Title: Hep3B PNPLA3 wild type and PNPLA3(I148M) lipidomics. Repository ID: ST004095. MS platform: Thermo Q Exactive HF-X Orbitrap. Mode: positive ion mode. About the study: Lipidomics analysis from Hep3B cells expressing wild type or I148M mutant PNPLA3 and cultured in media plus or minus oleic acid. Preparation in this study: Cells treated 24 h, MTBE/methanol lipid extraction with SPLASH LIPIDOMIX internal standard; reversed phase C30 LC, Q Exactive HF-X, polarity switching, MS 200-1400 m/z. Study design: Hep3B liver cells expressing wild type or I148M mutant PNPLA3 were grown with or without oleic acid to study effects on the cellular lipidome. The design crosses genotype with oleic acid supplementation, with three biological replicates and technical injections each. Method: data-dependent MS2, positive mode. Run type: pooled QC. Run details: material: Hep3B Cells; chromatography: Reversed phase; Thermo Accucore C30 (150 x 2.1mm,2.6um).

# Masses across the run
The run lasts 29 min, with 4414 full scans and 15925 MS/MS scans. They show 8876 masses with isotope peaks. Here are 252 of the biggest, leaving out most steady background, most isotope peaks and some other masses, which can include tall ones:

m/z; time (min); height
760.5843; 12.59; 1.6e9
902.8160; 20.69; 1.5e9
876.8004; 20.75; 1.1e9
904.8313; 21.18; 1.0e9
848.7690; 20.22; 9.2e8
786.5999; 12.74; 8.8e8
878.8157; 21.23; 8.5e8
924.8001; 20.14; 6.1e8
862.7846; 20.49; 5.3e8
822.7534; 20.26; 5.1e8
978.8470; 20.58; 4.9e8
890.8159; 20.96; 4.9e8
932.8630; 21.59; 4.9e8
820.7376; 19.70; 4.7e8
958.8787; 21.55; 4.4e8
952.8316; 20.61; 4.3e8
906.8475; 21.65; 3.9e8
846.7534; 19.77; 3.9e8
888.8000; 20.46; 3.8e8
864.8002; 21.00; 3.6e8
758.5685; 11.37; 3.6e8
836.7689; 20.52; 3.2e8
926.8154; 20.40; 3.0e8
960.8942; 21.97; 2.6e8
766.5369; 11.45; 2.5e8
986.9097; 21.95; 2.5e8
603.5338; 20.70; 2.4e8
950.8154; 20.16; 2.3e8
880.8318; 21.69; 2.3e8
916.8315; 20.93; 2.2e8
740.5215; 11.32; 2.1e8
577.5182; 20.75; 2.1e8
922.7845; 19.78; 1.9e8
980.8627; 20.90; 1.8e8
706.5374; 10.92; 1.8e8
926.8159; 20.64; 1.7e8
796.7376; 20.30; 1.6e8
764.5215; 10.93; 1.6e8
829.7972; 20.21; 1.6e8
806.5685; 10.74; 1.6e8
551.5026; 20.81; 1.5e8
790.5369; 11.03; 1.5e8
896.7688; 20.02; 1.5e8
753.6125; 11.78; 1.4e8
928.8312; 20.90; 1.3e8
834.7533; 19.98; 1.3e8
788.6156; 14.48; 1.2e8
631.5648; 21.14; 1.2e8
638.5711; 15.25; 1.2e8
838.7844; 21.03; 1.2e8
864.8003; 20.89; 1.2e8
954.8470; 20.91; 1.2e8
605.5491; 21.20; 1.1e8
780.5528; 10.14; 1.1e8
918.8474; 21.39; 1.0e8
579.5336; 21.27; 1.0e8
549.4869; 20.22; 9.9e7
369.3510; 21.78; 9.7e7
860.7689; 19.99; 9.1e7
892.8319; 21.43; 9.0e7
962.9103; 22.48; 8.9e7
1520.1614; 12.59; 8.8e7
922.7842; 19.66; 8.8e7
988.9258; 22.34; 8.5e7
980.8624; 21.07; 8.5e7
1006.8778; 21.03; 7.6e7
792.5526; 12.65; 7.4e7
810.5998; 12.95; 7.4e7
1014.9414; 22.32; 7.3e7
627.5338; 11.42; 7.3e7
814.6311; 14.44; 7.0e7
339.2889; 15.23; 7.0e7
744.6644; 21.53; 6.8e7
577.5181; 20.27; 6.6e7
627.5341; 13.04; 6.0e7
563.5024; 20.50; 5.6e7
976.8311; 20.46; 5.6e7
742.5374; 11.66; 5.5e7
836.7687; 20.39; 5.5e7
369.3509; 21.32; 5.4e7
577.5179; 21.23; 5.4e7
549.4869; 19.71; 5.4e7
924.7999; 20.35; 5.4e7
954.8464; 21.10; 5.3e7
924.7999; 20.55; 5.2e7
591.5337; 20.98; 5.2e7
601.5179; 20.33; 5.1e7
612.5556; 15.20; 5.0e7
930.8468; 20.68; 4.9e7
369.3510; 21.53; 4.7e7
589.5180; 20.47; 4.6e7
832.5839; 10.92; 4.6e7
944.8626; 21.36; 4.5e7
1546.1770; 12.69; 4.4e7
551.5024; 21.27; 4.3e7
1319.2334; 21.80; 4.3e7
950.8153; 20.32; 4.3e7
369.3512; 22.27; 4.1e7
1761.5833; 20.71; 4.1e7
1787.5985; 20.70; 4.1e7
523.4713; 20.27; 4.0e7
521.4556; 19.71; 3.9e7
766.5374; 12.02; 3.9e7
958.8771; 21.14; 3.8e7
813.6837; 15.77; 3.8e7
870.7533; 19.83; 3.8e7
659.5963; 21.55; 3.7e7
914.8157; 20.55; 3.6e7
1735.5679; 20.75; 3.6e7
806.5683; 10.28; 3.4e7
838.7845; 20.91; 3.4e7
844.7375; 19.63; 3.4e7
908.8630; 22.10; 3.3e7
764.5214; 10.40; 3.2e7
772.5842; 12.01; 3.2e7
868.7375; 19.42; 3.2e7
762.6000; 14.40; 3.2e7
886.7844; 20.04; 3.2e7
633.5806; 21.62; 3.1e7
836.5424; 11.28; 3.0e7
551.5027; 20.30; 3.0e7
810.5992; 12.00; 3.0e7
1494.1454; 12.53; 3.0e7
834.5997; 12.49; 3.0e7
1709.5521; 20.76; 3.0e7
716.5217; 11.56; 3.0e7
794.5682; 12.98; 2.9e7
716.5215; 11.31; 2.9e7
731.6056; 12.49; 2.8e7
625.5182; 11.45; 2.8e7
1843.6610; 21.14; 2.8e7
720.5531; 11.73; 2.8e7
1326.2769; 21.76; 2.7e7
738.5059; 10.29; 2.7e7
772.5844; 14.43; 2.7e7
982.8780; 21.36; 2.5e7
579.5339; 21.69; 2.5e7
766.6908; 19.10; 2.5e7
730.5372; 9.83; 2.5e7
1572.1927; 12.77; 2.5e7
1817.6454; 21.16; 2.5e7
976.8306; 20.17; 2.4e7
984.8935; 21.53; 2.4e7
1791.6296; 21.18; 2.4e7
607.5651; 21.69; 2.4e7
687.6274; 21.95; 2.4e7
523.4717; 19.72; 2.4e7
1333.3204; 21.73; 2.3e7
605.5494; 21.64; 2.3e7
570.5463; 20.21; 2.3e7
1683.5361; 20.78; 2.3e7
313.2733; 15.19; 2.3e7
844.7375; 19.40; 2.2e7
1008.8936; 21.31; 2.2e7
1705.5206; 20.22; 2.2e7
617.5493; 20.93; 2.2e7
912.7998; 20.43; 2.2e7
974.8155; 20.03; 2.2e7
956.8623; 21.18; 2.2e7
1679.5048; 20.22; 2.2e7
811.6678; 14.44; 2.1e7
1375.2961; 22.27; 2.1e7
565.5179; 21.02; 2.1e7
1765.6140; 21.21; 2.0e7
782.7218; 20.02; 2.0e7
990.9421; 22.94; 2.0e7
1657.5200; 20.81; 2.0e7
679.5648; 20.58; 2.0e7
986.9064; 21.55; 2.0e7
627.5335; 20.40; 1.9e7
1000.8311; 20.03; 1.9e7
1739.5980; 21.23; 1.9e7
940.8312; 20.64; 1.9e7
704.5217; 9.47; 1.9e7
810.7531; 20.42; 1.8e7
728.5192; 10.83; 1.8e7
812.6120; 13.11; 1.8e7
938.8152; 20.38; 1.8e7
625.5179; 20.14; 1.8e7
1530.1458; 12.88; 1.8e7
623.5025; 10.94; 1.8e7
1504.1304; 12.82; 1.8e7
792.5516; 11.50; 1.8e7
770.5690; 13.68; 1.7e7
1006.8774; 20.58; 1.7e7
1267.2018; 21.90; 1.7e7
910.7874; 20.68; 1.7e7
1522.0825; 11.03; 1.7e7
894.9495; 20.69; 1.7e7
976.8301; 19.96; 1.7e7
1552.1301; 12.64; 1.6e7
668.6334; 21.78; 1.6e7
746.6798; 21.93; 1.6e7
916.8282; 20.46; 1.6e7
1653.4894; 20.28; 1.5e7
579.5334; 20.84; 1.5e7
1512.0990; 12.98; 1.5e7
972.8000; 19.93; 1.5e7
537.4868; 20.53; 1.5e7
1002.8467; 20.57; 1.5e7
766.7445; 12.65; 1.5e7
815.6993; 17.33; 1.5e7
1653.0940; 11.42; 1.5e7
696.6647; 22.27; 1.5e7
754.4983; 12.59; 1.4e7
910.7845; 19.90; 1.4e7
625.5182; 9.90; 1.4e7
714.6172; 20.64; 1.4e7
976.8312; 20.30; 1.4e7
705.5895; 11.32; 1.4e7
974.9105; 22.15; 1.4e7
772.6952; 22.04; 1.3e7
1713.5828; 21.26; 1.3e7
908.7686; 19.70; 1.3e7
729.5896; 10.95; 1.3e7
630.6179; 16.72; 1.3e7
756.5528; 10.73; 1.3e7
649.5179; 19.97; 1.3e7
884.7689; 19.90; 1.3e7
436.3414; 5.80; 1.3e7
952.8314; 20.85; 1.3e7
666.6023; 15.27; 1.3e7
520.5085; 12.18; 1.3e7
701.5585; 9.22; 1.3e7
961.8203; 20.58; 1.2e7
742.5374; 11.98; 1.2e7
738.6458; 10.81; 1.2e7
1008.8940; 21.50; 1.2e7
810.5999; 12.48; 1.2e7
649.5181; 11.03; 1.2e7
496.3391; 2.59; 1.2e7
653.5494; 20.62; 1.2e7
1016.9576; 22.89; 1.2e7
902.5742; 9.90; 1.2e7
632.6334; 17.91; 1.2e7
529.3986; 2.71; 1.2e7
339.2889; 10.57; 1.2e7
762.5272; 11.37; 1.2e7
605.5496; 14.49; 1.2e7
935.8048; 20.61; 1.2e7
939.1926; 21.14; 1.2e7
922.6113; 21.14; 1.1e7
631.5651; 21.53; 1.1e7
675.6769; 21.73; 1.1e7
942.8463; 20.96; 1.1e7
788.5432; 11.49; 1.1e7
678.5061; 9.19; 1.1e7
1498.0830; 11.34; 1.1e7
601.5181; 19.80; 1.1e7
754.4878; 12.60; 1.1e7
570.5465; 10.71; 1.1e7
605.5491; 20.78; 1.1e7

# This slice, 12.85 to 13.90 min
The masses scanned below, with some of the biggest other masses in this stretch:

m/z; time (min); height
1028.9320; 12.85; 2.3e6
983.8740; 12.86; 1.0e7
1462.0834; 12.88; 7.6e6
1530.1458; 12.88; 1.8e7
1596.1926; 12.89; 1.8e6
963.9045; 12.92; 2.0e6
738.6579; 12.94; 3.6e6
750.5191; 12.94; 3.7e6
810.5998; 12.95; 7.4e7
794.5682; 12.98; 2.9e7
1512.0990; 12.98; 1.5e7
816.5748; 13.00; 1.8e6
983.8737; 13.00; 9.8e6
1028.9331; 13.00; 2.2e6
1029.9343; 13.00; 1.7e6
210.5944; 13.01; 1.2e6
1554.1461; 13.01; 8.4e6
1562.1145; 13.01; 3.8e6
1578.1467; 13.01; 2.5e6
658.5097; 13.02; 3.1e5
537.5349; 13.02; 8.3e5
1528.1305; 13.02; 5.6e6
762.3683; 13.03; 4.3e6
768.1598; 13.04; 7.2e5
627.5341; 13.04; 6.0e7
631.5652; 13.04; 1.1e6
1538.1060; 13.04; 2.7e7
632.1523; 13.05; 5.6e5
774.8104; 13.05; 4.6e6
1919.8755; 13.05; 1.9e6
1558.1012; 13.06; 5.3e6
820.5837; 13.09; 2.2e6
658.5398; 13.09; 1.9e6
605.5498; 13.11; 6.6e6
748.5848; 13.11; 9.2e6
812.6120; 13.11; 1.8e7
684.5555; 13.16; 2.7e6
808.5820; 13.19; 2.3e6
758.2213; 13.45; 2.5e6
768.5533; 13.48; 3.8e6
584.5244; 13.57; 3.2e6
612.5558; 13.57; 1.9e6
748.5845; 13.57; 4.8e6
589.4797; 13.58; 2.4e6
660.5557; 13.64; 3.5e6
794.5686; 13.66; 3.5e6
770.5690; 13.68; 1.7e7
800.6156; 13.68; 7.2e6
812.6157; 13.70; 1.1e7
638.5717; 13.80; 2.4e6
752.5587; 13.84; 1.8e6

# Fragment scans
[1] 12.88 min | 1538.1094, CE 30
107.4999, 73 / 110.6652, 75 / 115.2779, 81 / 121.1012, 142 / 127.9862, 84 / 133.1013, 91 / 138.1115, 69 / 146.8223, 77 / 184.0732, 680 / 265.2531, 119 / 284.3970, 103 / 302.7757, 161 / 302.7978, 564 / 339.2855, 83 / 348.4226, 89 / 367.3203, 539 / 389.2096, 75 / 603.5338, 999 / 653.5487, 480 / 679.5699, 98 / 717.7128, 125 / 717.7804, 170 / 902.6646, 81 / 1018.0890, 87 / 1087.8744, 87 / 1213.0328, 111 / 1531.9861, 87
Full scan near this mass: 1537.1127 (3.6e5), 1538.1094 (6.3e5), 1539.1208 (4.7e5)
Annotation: Composition C84H160N2NaO16P2+; not identified further. Another ion of the same compound would help confirm this. Much of the strong signal is not assigned to this ion.

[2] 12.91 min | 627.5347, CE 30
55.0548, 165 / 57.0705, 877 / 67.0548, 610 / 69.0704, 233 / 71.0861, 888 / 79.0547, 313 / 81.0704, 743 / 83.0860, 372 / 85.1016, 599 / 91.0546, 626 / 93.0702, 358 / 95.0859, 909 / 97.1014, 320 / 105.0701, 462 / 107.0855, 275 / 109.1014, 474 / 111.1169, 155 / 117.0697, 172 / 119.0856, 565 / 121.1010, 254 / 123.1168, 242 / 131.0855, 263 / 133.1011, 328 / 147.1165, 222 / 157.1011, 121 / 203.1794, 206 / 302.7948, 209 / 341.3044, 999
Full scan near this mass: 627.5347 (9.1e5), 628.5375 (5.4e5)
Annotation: Best ion formula, uncertain: C41H71O4+. (p = 0.51).
Peak assignments:
- 55.0548: C4H7+
- 57.0705: C4H9+
- 67.0548: C5H7+
- 69.0704: C5H9+
- 71.0861: C5H11+
- 79.0547: C6H7+
- 81.0704: C6H9+
- 83.0860: C6H11+
- 85.1016: C6H13+
- 91.0546: C7H7+
- 93.0702: C7H9+
- 95.0859: C7H11+
- 97.1014: C7H13+
- 105.0701: C8H9+
- 107.0855: C8H11+
- 109.1014: C8H13+
- 111.1169: C8H15+
- 117.0697: C9H9+
- 119.0856: C9H11+
- 121.1010: C9H13+
- 123.1168: C9H15+
- 131.0855: C10H11+
- 133.1011: C10H13+
- 147.1165: C11H15+
- 157.1011: C12H13+
- 203.1794: C15H23+

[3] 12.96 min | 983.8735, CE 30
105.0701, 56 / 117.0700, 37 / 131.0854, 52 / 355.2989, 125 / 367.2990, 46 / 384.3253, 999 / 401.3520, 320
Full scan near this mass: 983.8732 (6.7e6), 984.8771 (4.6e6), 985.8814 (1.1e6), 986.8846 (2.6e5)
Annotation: No confident match or formula.

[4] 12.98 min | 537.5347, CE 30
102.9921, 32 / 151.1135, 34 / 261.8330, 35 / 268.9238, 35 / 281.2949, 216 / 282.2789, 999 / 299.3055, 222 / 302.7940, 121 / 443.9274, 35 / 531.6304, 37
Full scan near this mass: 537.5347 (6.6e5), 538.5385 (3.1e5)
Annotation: Likely N-[2-(hexadecanoylamino)ethyl]hexadecanamide, CCCCCCCCCCCCCCCC(=O)NCCNC(=O)CCCCCCCCCCCCCCC or a close isomer (C34H68N2O2, [M+H]+). (p = 0.71). Class: Fatty Acyls.
Peak assignments:
- 281.2949: C18H37N2+
- 282.2789: C18H36NO+
- 299.3055: C18H39N2O+

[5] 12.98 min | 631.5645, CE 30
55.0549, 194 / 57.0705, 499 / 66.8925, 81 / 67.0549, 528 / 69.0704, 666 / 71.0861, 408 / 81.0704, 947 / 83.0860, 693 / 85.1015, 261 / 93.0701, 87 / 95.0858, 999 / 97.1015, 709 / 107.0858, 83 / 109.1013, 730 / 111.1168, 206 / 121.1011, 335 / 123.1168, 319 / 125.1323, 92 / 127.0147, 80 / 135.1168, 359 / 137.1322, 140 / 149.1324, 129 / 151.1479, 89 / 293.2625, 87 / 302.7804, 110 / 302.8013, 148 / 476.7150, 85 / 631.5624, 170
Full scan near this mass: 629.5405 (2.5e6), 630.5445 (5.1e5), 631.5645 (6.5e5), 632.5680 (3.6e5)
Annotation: Best ion formula, uncertain: C41H75O4+.
Peak assignments:
- 55.0549: C4H7+
- 57.0705: C4H9+
- 67.0549: C5H7+
- 69.0704: C5H9+
- 71.0861: C5H11+
- 81.0704: C6H9+
- 83.0860: C6H11+
- 85.1015: C6H13+
- 93.0701: C7H9+
- 95.0858: C7H11+
- 97.1015: C7H13+
- 107.0858: C8H11+
- 109.1013: C8H13+
- 111.1168: C8H15+
- 121.1011: C9H13+
- 123.1168: C9H15+
- 125.1323: C9H17+
- 135.1168: C10H15+
- 137.1322: C10H17+
- 149.1324: C11H17+
- 151.1479: C11H19+
- 631.5624: C41H75O4+ (precursor)

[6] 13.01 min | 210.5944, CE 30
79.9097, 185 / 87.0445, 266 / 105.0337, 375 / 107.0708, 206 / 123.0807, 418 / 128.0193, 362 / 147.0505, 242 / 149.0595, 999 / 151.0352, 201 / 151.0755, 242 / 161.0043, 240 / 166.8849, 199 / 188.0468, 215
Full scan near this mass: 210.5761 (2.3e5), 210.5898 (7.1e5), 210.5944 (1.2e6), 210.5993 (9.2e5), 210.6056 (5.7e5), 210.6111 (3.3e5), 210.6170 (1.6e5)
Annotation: No annotation. The spectrum may be mixed.

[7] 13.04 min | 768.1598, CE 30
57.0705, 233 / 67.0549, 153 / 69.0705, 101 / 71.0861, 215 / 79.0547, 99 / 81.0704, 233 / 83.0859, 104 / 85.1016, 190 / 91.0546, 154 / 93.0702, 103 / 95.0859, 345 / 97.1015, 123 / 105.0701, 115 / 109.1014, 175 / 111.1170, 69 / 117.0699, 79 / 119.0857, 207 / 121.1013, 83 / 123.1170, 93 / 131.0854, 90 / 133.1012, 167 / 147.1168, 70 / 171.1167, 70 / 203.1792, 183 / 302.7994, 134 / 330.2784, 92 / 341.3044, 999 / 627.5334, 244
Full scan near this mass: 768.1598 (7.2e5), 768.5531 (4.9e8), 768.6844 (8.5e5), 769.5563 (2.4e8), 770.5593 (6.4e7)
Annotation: Unknown. The spectrum may be mixed.

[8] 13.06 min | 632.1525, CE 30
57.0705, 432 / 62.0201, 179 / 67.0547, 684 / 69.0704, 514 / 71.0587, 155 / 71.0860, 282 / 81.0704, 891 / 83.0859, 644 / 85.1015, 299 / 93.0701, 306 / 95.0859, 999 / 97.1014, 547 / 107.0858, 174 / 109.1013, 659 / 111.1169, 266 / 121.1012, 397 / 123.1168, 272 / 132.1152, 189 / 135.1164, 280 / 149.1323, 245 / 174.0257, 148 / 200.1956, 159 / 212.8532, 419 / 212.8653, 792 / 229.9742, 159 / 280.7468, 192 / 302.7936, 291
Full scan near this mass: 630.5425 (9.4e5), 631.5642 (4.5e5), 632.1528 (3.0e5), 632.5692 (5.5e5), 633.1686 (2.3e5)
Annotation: No confident match or formula. The spectrum may be mixed.

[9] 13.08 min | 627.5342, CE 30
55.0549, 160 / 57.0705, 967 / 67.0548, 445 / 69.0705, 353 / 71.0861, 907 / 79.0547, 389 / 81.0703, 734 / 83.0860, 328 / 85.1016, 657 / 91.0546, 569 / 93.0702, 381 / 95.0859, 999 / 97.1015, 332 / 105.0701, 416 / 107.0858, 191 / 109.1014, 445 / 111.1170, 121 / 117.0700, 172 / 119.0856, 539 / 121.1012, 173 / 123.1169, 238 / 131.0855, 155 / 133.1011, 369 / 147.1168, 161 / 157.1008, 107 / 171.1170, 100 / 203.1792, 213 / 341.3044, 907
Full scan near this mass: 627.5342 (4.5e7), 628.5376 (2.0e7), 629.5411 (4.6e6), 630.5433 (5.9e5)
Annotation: Best ion formula, uncertain: C41H71O4+. (p = 0.51).
Peak assignments:
- 55.0549: C4H7+
- 57.0705: C4H9+
- 67.0548: C5H7+
- 69.0705: C5H9+
- 71.0861: C5H11+
- 79.0547: C6H7+
- 81.0703: C6H9+
- 83.0860: C6H11+
- 85.1016: C6H13+
- 91.0546: C7H7+
- 93.0702: C7H9+
- 95.0859: C7H11+
- 97.1015: C7H13+
- 105.0701: C8H9+
- 107.0858: C8H11+
- 109.1014: C8H13+
- 111.1170: C8H15+
- 117.0700: C9H9+
- 119.0856: C9H11+
- 121.1012: C9H13+
- 123.1169: C9H15+
- 131.0855: C10H11+
- 133.1011: C10H13+
- 147.1168: C11H15+
- 157.1008: C12H13+
- 171.1170: C13H15+
- 203.1792: C15H23+

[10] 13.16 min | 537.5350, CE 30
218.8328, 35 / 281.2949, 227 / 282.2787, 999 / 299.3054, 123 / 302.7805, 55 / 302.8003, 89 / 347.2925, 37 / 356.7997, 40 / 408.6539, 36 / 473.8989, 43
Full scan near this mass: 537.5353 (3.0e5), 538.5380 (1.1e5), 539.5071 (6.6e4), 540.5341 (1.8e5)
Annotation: Composition C34H69N2O2+; not identified further.

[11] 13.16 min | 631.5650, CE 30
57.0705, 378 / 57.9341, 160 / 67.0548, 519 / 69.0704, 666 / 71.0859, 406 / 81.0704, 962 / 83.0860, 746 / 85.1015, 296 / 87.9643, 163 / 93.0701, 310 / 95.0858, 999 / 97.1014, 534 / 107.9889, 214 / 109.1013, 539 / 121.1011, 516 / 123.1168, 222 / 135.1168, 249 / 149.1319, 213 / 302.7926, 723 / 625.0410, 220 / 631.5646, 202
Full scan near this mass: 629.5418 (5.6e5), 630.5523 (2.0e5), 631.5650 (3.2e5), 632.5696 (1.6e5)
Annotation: Best ion formula, uncertain: C41H75O4+.
Peak assignments:
- 57.0705: C4H9+
- 67.0548: C5H7+
- 69.0704: C5H9+
- 71.0859: C5H11+
- 81.0704: C6H9+
- 83.0860: C6H11+
- 85.1015: C6H13+
- 93.0701: C7H9+
- 95.0858: C7H11+
- 97.1014: C7H13+
- 109.1013: C8H13+
- 121.1011: C9H13+
- 123.1168: C9H15+
- 135.1168: C10H15+
- 149.1319: C11H17+
- 631.5646: C41H75O4+ (precursor)

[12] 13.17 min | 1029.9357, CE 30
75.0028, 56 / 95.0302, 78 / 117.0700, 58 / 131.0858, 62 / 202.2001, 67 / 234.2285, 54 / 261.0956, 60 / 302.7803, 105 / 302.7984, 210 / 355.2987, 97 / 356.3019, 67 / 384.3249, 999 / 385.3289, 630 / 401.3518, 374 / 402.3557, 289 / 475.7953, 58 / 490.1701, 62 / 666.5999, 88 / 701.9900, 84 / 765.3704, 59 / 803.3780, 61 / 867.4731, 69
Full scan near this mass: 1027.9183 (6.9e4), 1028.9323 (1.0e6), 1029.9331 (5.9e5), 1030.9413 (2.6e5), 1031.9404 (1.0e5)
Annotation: Not annotated.

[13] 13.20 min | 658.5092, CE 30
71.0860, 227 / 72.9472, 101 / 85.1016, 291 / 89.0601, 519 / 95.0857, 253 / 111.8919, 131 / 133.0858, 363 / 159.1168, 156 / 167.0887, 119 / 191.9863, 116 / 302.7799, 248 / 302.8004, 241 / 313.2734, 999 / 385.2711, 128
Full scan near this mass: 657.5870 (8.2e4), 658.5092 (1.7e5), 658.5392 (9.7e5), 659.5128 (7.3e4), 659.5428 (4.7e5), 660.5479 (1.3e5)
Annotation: No annotation. The spectrum may be mixed.

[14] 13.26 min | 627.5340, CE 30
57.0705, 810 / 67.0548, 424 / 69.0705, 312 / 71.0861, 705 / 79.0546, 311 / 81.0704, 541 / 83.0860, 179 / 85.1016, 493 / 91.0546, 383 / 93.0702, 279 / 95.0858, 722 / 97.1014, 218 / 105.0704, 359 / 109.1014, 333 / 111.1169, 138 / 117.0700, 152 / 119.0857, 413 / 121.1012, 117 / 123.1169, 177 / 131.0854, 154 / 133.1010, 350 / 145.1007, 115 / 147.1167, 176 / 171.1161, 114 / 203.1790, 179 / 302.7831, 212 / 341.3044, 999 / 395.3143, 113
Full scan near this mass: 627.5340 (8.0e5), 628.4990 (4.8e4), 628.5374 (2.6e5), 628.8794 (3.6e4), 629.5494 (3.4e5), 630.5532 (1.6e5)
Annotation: Best ion formula, uncertain: C41H71O4+. (p = 0.51).
Peak assignments:
- 57.0705: C4H9+
- 67.0548: C5H7+
- 69.0705: C5H9+
- 71.0861: C5H11+
- 79.0546: C6H7+
- 81.0704: C6H9+
- 83.0860: C6H11+
- 85.1016: C6H13+
- 91.0546: C7H7+
- 93.0702: C7H9+
- 95.0858: C7H11+
- 97.1014: C7H13+
- 105.0704: C8H9+
- 109.1014: C8H13+
- 111.1169: C8H15+
- 117.0700: C9H9+
- 119.0857: C9H11+
- 121.1012: C9H13+
- 123.1169: C9H15+
- 131.0854: C10H11+
- 133.1010: C10H13+
- 145.1007: C11H13+
- 147.1167: C11H15+
- 203.1790: C15H23+

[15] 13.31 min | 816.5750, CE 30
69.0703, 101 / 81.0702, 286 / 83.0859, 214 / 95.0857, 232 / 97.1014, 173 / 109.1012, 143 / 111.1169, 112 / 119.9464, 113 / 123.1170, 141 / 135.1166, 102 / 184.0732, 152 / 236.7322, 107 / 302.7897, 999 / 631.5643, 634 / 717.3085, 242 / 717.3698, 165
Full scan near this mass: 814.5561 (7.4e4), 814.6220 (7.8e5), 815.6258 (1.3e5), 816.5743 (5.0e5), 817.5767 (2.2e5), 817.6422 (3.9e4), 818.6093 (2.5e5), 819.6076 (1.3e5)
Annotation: Fragments are those of a phosphatidylserine. Mass fits PS 38:2, C44H82NO10P, as [M+H]+.
Peak assignments:
- 69.0703: C5H9+
- 81.0702: C6H9+
- 83.0859: C6H11+
- 95.0857: C7H11+
- 97.1014: C7H13+
- 109.1012: C8H13+
- 111.1169: C8H15+
- 123.1170: C9H15+
- 135.1166: C10H15+

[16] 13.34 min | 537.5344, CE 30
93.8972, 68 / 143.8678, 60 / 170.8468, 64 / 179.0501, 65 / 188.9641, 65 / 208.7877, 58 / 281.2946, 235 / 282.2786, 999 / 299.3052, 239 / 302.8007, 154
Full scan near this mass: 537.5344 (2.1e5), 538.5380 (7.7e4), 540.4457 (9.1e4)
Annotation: Composition C34H69N2O2+; not identified further.

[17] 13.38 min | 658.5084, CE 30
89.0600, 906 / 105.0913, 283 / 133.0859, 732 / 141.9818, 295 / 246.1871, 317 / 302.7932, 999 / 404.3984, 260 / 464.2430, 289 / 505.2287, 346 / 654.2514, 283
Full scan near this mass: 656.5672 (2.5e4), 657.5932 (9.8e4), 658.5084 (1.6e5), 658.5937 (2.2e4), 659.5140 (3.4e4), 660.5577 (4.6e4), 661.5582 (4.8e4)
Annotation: Best ion formula, uncertain: C33H72NO11+.

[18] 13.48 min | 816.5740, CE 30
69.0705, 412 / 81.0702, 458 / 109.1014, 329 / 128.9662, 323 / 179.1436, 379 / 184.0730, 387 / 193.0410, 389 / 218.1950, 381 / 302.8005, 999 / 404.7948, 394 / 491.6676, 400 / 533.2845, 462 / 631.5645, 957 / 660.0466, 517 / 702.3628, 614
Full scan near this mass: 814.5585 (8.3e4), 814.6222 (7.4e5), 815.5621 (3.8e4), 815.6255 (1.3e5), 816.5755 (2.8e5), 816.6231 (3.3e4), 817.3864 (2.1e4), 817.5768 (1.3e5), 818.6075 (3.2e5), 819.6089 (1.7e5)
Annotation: [M+H]+ of PS 38:2, C44H82NO10P (rule-based lipid annotation).
Peak assignments:
- 69.0705: C5H9+
- 81.0702: C6H9+
- 109.1014: C8H13+
- 179.1436: C12H19O+

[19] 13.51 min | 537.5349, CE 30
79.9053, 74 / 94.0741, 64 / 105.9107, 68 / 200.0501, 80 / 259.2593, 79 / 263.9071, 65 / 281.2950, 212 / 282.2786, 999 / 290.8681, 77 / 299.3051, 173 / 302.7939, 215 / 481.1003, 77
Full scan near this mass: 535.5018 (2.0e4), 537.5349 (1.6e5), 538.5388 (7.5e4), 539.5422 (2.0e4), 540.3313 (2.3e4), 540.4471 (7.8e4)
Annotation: C34H69N2O2+; most likely C34H68N2O2 as [M+H]+. No structure assigned.

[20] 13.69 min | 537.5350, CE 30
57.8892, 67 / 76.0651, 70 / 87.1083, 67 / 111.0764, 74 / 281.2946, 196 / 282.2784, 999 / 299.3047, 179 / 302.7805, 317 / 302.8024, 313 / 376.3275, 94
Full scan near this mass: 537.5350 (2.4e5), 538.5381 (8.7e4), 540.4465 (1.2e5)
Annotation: C34H69N2O2+; most likely C34H68N2O2 as [M+H]+. No structure assigned.

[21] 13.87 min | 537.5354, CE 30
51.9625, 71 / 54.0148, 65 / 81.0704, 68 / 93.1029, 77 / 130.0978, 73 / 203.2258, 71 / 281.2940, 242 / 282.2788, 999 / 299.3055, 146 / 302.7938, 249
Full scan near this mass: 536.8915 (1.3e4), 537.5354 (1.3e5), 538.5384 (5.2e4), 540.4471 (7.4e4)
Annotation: Best ion formula, uncertain: C34H69N2O2+. (p = 0.53).
Peak assignments:
- 81.0704: C6H9+
- 282.2788: C18H36NO+
- 299.3055: C18H39N2O+
Chance of each structure for C34H68N2O2 [M+H]+:
- N-[2-(hexadecanoylamino)ethyl]hexadecanamide, CCCCCCCCCCCCCCCC(=O)NCCNC(=O)CCCCCCCCCCCCCCC 0.39
- other 0.61

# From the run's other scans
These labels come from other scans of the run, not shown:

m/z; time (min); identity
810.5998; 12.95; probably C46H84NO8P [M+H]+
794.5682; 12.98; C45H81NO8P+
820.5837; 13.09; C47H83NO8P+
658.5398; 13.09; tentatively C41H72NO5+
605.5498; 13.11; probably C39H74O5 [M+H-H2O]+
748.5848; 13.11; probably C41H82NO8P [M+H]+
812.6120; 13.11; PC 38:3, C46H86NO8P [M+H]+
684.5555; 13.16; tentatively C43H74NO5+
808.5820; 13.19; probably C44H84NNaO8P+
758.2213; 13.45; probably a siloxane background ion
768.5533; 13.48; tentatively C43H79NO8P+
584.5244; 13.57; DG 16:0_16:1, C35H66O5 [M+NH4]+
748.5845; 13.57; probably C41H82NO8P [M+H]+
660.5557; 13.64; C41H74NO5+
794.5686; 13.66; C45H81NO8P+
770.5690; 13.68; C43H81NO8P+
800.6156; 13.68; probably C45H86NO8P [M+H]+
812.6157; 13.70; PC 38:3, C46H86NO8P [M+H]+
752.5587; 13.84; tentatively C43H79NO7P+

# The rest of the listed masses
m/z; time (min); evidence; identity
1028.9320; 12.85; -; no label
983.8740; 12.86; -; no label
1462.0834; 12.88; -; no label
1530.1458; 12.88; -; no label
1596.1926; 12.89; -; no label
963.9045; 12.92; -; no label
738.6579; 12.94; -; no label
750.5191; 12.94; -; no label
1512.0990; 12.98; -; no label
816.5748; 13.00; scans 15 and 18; PS 38:2, C44H82NO10P [M+H]+
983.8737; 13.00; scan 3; no label
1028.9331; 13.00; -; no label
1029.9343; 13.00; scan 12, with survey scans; probably an isotope peak of 1028.9331
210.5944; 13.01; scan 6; no label
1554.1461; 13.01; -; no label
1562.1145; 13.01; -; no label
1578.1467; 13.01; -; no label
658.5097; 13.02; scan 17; tentatively C33H72NO11+
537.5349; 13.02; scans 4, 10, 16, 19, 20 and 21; likely N-[2-(hexadecanoylamino)ethyl]hexadecanamide or an isomer, C34H68N2O2 [M+H]+, usually a lab contaminant
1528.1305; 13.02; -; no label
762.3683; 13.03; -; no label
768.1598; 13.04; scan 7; no label
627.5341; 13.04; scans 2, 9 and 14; tentatively C41H71O4+
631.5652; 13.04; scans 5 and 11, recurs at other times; tentatively C41H75O4+ (perhaps background, or a peak's tail)
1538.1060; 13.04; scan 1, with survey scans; probably an isotope peak of 1536.0994, and not the ion that its scan alone suggests
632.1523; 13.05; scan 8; no label
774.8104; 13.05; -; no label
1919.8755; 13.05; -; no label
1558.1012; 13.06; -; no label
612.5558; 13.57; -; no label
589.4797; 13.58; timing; probably [M+Na]+ of the molecule that gives 584.5244 (DG 16:0_16:1)
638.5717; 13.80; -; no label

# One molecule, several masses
- At 13.57 min, 2 masses probably come from one molecule, DG 16:0_16:1 (C35H66O5): 584.5244 [M+NH4]+ and 589.4797 [M+Na]+.